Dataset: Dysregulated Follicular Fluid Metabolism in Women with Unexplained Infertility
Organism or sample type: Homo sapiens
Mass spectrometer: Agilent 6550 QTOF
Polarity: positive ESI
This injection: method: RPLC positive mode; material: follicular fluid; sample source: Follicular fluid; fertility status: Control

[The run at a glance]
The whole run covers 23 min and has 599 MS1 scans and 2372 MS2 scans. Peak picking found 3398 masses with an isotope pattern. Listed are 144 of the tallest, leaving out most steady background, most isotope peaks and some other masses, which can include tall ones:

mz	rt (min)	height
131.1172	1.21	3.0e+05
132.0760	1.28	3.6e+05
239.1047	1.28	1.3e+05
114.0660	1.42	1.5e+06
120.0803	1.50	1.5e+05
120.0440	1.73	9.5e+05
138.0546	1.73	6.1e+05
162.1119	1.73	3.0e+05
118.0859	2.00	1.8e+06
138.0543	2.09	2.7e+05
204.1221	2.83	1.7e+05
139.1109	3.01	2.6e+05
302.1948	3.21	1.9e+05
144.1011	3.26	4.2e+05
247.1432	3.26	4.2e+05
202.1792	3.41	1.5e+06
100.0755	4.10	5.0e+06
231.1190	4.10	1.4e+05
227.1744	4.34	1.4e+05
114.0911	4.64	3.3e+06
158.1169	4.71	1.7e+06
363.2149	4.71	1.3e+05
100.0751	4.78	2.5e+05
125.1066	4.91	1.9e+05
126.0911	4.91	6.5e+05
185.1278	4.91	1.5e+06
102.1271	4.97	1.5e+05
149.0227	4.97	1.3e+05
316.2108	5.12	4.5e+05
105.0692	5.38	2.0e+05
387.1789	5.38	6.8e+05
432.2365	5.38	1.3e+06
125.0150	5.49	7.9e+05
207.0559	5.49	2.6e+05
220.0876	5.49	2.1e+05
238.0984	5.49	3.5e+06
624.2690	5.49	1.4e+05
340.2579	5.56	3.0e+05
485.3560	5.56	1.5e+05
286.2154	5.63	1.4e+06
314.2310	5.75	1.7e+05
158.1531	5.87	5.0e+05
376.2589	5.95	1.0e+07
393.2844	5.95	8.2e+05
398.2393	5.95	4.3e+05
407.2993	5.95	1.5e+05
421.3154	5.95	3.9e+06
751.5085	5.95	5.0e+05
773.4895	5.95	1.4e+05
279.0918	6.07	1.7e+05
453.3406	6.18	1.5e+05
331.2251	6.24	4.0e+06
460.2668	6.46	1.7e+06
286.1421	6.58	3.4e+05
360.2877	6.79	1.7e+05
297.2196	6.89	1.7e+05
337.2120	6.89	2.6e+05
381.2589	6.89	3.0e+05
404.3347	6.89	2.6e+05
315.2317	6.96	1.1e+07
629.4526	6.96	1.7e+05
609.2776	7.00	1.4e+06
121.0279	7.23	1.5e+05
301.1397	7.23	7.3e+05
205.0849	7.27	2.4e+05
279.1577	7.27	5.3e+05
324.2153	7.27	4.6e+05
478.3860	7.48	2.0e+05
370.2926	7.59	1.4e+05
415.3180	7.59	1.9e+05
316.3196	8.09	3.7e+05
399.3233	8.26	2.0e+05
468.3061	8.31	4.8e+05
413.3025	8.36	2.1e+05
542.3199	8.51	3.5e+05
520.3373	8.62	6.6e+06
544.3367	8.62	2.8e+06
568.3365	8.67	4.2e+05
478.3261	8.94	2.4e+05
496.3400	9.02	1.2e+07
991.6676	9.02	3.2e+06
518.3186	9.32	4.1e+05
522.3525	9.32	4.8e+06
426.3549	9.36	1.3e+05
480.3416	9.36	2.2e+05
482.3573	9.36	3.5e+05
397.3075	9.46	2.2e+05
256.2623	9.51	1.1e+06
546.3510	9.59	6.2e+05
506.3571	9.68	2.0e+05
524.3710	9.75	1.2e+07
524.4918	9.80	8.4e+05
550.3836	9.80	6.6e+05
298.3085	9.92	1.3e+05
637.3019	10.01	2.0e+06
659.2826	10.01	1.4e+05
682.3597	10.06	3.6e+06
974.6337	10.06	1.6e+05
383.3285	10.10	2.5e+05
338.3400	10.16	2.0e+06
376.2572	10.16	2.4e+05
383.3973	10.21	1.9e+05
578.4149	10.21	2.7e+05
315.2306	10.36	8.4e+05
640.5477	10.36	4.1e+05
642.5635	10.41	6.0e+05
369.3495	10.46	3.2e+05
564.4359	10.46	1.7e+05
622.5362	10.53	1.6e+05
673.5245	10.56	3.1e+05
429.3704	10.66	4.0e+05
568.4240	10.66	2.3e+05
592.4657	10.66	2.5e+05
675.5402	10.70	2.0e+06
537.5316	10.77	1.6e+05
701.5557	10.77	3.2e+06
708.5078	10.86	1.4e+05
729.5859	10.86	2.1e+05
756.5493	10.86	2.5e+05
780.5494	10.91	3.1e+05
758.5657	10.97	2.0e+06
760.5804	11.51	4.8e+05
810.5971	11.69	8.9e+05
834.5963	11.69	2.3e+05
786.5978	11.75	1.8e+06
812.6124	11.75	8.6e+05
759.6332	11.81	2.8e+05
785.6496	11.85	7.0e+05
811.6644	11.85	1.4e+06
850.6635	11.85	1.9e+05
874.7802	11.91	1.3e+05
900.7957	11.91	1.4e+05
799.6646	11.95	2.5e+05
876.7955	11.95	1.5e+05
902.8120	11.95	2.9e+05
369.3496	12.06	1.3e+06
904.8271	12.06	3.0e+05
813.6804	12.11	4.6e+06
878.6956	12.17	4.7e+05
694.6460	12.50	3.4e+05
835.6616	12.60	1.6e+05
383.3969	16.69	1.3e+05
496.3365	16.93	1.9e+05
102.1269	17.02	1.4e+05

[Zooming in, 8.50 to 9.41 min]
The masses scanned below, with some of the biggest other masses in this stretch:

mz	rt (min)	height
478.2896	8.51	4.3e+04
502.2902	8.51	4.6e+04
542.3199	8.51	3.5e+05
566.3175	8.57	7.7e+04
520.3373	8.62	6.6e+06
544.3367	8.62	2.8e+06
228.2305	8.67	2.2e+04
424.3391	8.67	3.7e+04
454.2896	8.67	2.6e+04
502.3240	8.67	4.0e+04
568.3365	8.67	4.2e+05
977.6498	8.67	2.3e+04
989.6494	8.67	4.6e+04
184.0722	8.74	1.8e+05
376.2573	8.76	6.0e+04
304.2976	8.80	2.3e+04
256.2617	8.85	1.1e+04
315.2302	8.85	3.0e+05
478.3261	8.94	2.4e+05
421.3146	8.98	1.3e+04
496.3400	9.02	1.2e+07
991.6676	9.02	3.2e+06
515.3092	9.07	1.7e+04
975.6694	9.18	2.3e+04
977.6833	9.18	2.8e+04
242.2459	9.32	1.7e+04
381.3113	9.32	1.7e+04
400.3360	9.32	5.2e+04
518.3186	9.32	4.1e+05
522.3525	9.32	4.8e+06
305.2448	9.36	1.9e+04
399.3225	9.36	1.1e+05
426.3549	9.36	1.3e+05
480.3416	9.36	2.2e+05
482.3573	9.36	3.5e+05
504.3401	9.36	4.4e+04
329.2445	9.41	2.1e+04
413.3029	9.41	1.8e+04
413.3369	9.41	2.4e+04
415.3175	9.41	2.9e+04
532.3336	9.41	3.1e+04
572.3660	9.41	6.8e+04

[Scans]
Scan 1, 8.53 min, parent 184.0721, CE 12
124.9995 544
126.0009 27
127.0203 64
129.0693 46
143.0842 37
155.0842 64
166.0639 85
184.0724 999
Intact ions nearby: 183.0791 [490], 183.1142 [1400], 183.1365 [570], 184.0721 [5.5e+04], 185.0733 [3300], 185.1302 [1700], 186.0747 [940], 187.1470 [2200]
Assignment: Neutral losses: C3H9N to 124.9995. Ion formula C5H15NO4P+; adduct and structure open. A better scan would help confirm this. Confidence 0.98.

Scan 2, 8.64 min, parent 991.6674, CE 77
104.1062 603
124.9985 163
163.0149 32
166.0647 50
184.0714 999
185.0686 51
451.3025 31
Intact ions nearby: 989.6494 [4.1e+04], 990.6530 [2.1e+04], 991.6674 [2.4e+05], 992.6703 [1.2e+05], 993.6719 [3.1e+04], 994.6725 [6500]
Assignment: Tentative composition C48H101N2O14P2+. Confidence 0.71.

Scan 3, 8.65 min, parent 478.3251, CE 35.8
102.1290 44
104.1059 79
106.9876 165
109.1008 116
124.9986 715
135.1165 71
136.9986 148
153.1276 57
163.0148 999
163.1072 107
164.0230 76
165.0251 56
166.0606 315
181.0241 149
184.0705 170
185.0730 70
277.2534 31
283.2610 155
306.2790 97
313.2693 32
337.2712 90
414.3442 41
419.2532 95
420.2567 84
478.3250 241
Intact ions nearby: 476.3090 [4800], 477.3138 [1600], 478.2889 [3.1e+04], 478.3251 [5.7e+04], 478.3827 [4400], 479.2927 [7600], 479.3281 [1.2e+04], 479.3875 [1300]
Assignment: Ion formula C24H49NO6P+; adduct and structure open. Confidence 0.97. Likely class: Glycerophospholipids.

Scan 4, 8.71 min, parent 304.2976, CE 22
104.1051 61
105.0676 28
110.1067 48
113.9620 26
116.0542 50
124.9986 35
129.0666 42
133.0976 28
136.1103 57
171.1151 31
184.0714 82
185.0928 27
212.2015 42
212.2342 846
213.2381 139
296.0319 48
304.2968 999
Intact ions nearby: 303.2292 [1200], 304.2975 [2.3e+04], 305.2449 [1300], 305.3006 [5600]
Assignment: Ion formula C21H38N+; adduct and structure open. A better scan would help confirm this.

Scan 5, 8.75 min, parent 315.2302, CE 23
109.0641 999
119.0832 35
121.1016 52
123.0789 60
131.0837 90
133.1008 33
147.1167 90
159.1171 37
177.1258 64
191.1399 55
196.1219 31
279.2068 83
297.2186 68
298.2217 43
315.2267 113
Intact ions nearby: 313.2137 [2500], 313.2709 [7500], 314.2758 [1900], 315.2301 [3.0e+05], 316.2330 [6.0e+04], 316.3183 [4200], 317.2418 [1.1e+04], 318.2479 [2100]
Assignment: [M+H]+ of C21H30O2; best candidate, uncertain: progesterone, CC(=O)C1CCC2C3CCC4=CC(=O)CCC4(C)C3CCC12C. Confidence 0.57.
Candidates for C21H30O2 [M+H]+, with the chance of each: progesterone, CC(=O)C1CCC2C3CCC4=CC(=O)CCC4(C)C3CCC12C 0.57 | C=C1CCC(O)CC1=CC=C1CCCC2(C)C(C(C)=O)CCC12 0.08 | CC(=O)C1CCC2C1CCC1(C)C2CCC2=CC(=O)CCC21C 0.07 | CC(C)C12CCC3C(CCC4=CC(=O)CCC43C)C1CCC2=O 0.04 | none of these 0.24

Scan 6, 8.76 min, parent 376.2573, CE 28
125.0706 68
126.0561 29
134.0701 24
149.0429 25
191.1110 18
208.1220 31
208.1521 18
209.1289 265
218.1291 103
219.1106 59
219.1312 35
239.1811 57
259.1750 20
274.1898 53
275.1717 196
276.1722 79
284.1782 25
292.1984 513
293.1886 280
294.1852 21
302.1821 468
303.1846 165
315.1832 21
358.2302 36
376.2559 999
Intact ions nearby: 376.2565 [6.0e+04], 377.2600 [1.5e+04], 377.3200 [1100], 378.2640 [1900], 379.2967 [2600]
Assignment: Tentative composition C21H34N3O3+. This ion alone may not settle the call.

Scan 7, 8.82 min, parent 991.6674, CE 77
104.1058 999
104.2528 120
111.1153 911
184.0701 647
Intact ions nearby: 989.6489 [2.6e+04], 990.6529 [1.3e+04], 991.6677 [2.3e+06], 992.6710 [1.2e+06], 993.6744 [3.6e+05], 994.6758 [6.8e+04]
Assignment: A weak lead: LPC 16:0, C24H50NO7P, [2M+H]+. This ion alone may not settle the call. Confidence 0.67.

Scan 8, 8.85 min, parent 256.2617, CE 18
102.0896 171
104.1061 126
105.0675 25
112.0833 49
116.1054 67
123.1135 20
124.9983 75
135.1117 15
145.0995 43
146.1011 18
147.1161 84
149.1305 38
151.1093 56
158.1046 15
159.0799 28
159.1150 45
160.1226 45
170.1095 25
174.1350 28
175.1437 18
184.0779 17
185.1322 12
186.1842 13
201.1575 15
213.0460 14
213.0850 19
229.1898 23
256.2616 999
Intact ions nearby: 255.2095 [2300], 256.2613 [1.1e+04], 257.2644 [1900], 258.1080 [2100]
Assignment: Tentative composition C16H34NO+.

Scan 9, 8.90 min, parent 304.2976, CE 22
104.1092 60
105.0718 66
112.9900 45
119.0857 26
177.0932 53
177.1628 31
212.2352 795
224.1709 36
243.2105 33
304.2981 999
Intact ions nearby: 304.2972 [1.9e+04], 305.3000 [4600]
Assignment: [M]+ of C21H38N; a weak lead is Benzododecinium, CCCCCCCCCCCC[N+](C)(C)Cc1ccccc1 or something close to it. Confidence 0.65.
Candidates for C21H38N [M]+, with the chance of each: Benzododecinium, CCCCCCCCCCCC[N+](C)(C)Cc1ccccc1 0.43 | none of these 0.57

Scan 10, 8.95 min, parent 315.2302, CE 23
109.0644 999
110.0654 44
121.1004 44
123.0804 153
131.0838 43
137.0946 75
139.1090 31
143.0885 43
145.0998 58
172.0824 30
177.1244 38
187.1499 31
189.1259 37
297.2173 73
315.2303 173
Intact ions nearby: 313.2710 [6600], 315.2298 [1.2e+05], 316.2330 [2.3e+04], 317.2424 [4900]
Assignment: [M+H]+ of C21H30O2; best candidate, uncertain: progesterone, CC(=O)C1CCC2C3CCC4=CC(=O)CCC4(C)C3CCC12C. Confidence 0.57.
Candidates for C21H30O2 [M+H]+, with the chance of each: progesterone, CC(=O)C1CCC2C3CCC4=CC(=O)CCC4(C)C3CCC12C 0.57 | C=C1CCC(O)CC1=CC=C1CCCC2(C)C(C(C)=O)CCC12 0.08 | CC(=O)C1CCC2C1CCC1(C)C2CCC2=CC(=O)CCC21C 0.07 | CC(C)C12CCC3C(CCC4=CC(=O)CCC43C)C1CCC2=O 0.04 | none of these 0.24

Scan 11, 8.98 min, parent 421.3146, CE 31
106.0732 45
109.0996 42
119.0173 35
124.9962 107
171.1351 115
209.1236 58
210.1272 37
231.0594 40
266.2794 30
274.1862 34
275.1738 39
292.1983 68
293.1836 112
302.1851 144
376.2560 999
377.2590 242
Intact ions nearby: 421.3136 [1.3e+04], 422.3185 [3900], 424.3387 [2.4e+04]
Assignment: Neutral losses: C2H7N to 376.2560. Formula candidates: C23H41N4O3+ 0.40.

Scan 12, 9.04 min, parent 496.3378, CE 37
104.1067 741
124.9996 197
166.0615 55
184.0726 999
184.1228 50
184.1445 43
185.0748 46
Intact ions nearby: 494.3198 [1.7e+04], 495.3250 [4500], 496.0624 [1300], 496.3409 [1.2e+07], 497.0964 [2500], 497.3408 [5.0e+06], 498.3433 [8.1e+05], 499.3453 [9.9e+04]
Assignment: lysophosphatidylcholine; LPC 16:0; C24H50NO7P; [M+H]+.

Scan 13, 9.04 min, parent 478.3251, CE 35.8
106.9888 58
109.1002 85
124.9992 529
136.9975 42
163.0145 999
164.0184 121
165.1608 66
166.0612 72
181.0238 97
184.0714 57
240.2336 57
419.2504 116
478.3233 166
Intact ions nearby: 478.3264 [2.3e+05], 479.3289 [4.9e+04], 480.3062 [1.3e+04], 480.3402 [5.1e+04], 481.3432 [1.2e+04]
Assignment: Ion formula C24H49NO6P+; adduct and structure open. Confidence 0.97. Likely class: Glycerophospholipids.

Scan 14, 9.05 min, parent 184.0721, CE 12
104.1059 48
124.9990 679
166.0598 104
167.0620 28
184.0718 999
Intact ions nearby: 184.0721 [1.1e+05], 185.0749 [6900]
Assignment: Ion formula C5H15NO4P+; adduct and structure open. Possibly formed in the source. Confidence 1.00.

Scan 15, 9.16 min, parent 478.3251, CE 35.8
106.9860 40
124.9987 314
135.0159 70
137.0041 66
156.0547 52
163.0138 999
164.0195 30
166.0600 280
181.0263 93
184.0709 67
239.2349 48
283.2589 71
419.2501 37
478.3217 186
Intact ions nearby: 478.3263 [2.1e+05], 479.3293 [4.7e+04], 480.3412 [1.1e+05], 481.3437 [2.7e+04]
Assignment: Ion formula C24H49NO6P+; adduct and structure open. Confidence 0.97.

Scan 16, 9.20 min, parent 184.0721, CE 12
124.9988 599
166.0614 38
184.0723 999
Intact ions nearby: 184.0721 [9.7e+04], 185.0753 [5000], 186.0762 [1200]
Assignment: Ion formula C5H15NO4P+; adduct and structure open. Possibly formed in the source. Confidence 1.00.

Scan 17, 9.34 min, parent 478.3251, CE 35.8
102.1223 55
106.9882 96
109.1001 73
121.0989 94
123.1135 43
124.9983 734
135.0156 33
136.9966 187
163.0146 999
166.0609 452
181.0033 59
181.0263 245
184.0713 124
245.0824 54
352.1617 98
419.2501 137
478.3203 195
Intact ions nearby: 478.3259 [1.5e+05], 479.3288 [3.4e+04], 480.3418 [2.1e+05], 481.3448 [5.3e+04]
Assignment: Ion formula C24H49NO6P+; adduct and structure open. Confidence 0.97. Likely class: Glycerophospholipids.

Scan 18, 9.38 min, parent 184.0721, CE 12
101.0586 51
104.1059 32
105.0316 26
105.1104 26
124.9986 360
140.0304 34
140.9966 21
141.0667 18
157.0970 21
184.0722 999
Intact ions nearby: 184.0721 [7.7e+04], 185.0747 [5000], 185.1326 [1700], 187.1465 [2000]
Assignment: Neutral losses: C3H9N to 124.9986. Ion formula C5H15NO4P+; adduct and structure open. A better scan would help confirm this. Confidence 0.98.

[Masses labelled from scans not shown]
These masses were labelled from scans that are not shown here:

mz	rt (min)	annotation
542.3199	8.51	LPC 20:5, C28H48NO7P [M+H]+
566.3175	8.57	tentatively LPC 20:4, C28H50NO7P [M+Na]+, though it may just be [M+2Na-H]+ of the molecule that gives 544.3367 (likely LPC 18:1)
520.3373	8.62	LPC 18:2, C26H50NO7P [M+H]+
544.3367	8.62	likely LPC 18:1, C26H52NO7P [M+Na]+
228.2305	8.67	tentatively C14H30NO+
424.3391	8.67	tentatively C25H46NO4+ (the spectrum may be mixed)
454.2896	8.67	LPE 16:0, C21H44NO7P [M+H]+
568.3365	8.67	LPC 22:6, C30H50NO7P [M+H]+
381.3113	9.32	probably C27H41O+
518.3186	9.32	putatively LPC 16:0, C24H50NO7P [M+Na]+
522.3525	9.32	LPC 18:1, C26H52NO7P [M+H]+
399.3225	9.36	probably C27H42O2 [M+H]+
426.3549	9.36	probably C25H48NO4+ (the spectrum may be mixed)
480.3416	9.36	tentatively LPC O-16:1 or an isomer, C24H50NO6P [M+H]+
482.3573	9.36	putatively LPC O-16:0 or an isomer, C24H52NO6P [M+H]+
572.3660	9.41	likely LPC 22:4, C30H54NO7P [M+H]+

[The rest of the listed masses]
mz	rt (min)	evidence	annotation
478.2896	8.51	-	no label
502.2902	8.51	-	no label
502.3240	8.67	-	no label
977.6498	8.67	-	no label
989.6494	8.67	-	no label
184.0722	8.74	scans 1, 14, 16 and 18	probably C5H15NO4P+
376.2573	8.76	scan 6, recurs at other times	tentatively C21H34N3O3+ (perhaps background, or a peak's tail)
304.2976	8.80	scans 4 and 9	tentatively Benzododecinium or an isomer, C21H38N [M]+, usually a lab contaminant
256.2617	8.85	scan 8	tentatively C16H34NO+
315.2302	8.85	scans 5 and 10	tentatively progesterone, C21H30O2 [M+H]+
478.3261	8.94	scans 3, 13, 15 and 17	C24H49NO6P+
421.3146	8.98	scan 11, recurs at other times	no label (perhaps background, or a peak's tail)
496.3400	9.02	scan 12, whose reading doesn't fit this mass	no label
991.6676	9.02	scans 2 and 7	tentatively LPC 16:0, C24H50NO7P [2M+H]+
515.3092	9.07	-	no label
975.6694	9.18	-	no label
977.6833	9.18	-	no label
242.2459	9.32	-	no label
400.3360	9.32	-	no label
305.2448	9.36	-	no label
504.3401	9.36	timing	probably [M+Na]+ of the molecule that gives 482.3573 (putatively LPC O-16:0 or an isomer)
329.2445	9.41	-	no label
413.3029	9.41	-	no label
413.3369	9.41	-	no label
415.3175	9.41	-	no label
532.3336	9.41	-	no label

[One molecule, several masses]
- At 9.36 min, 2 masses probably come from one molecule, putatively LPC O-16:0 or an isomer (C24H52NO6P): 482.3573 [M+H]+ and 504.3401 [M+Na]+.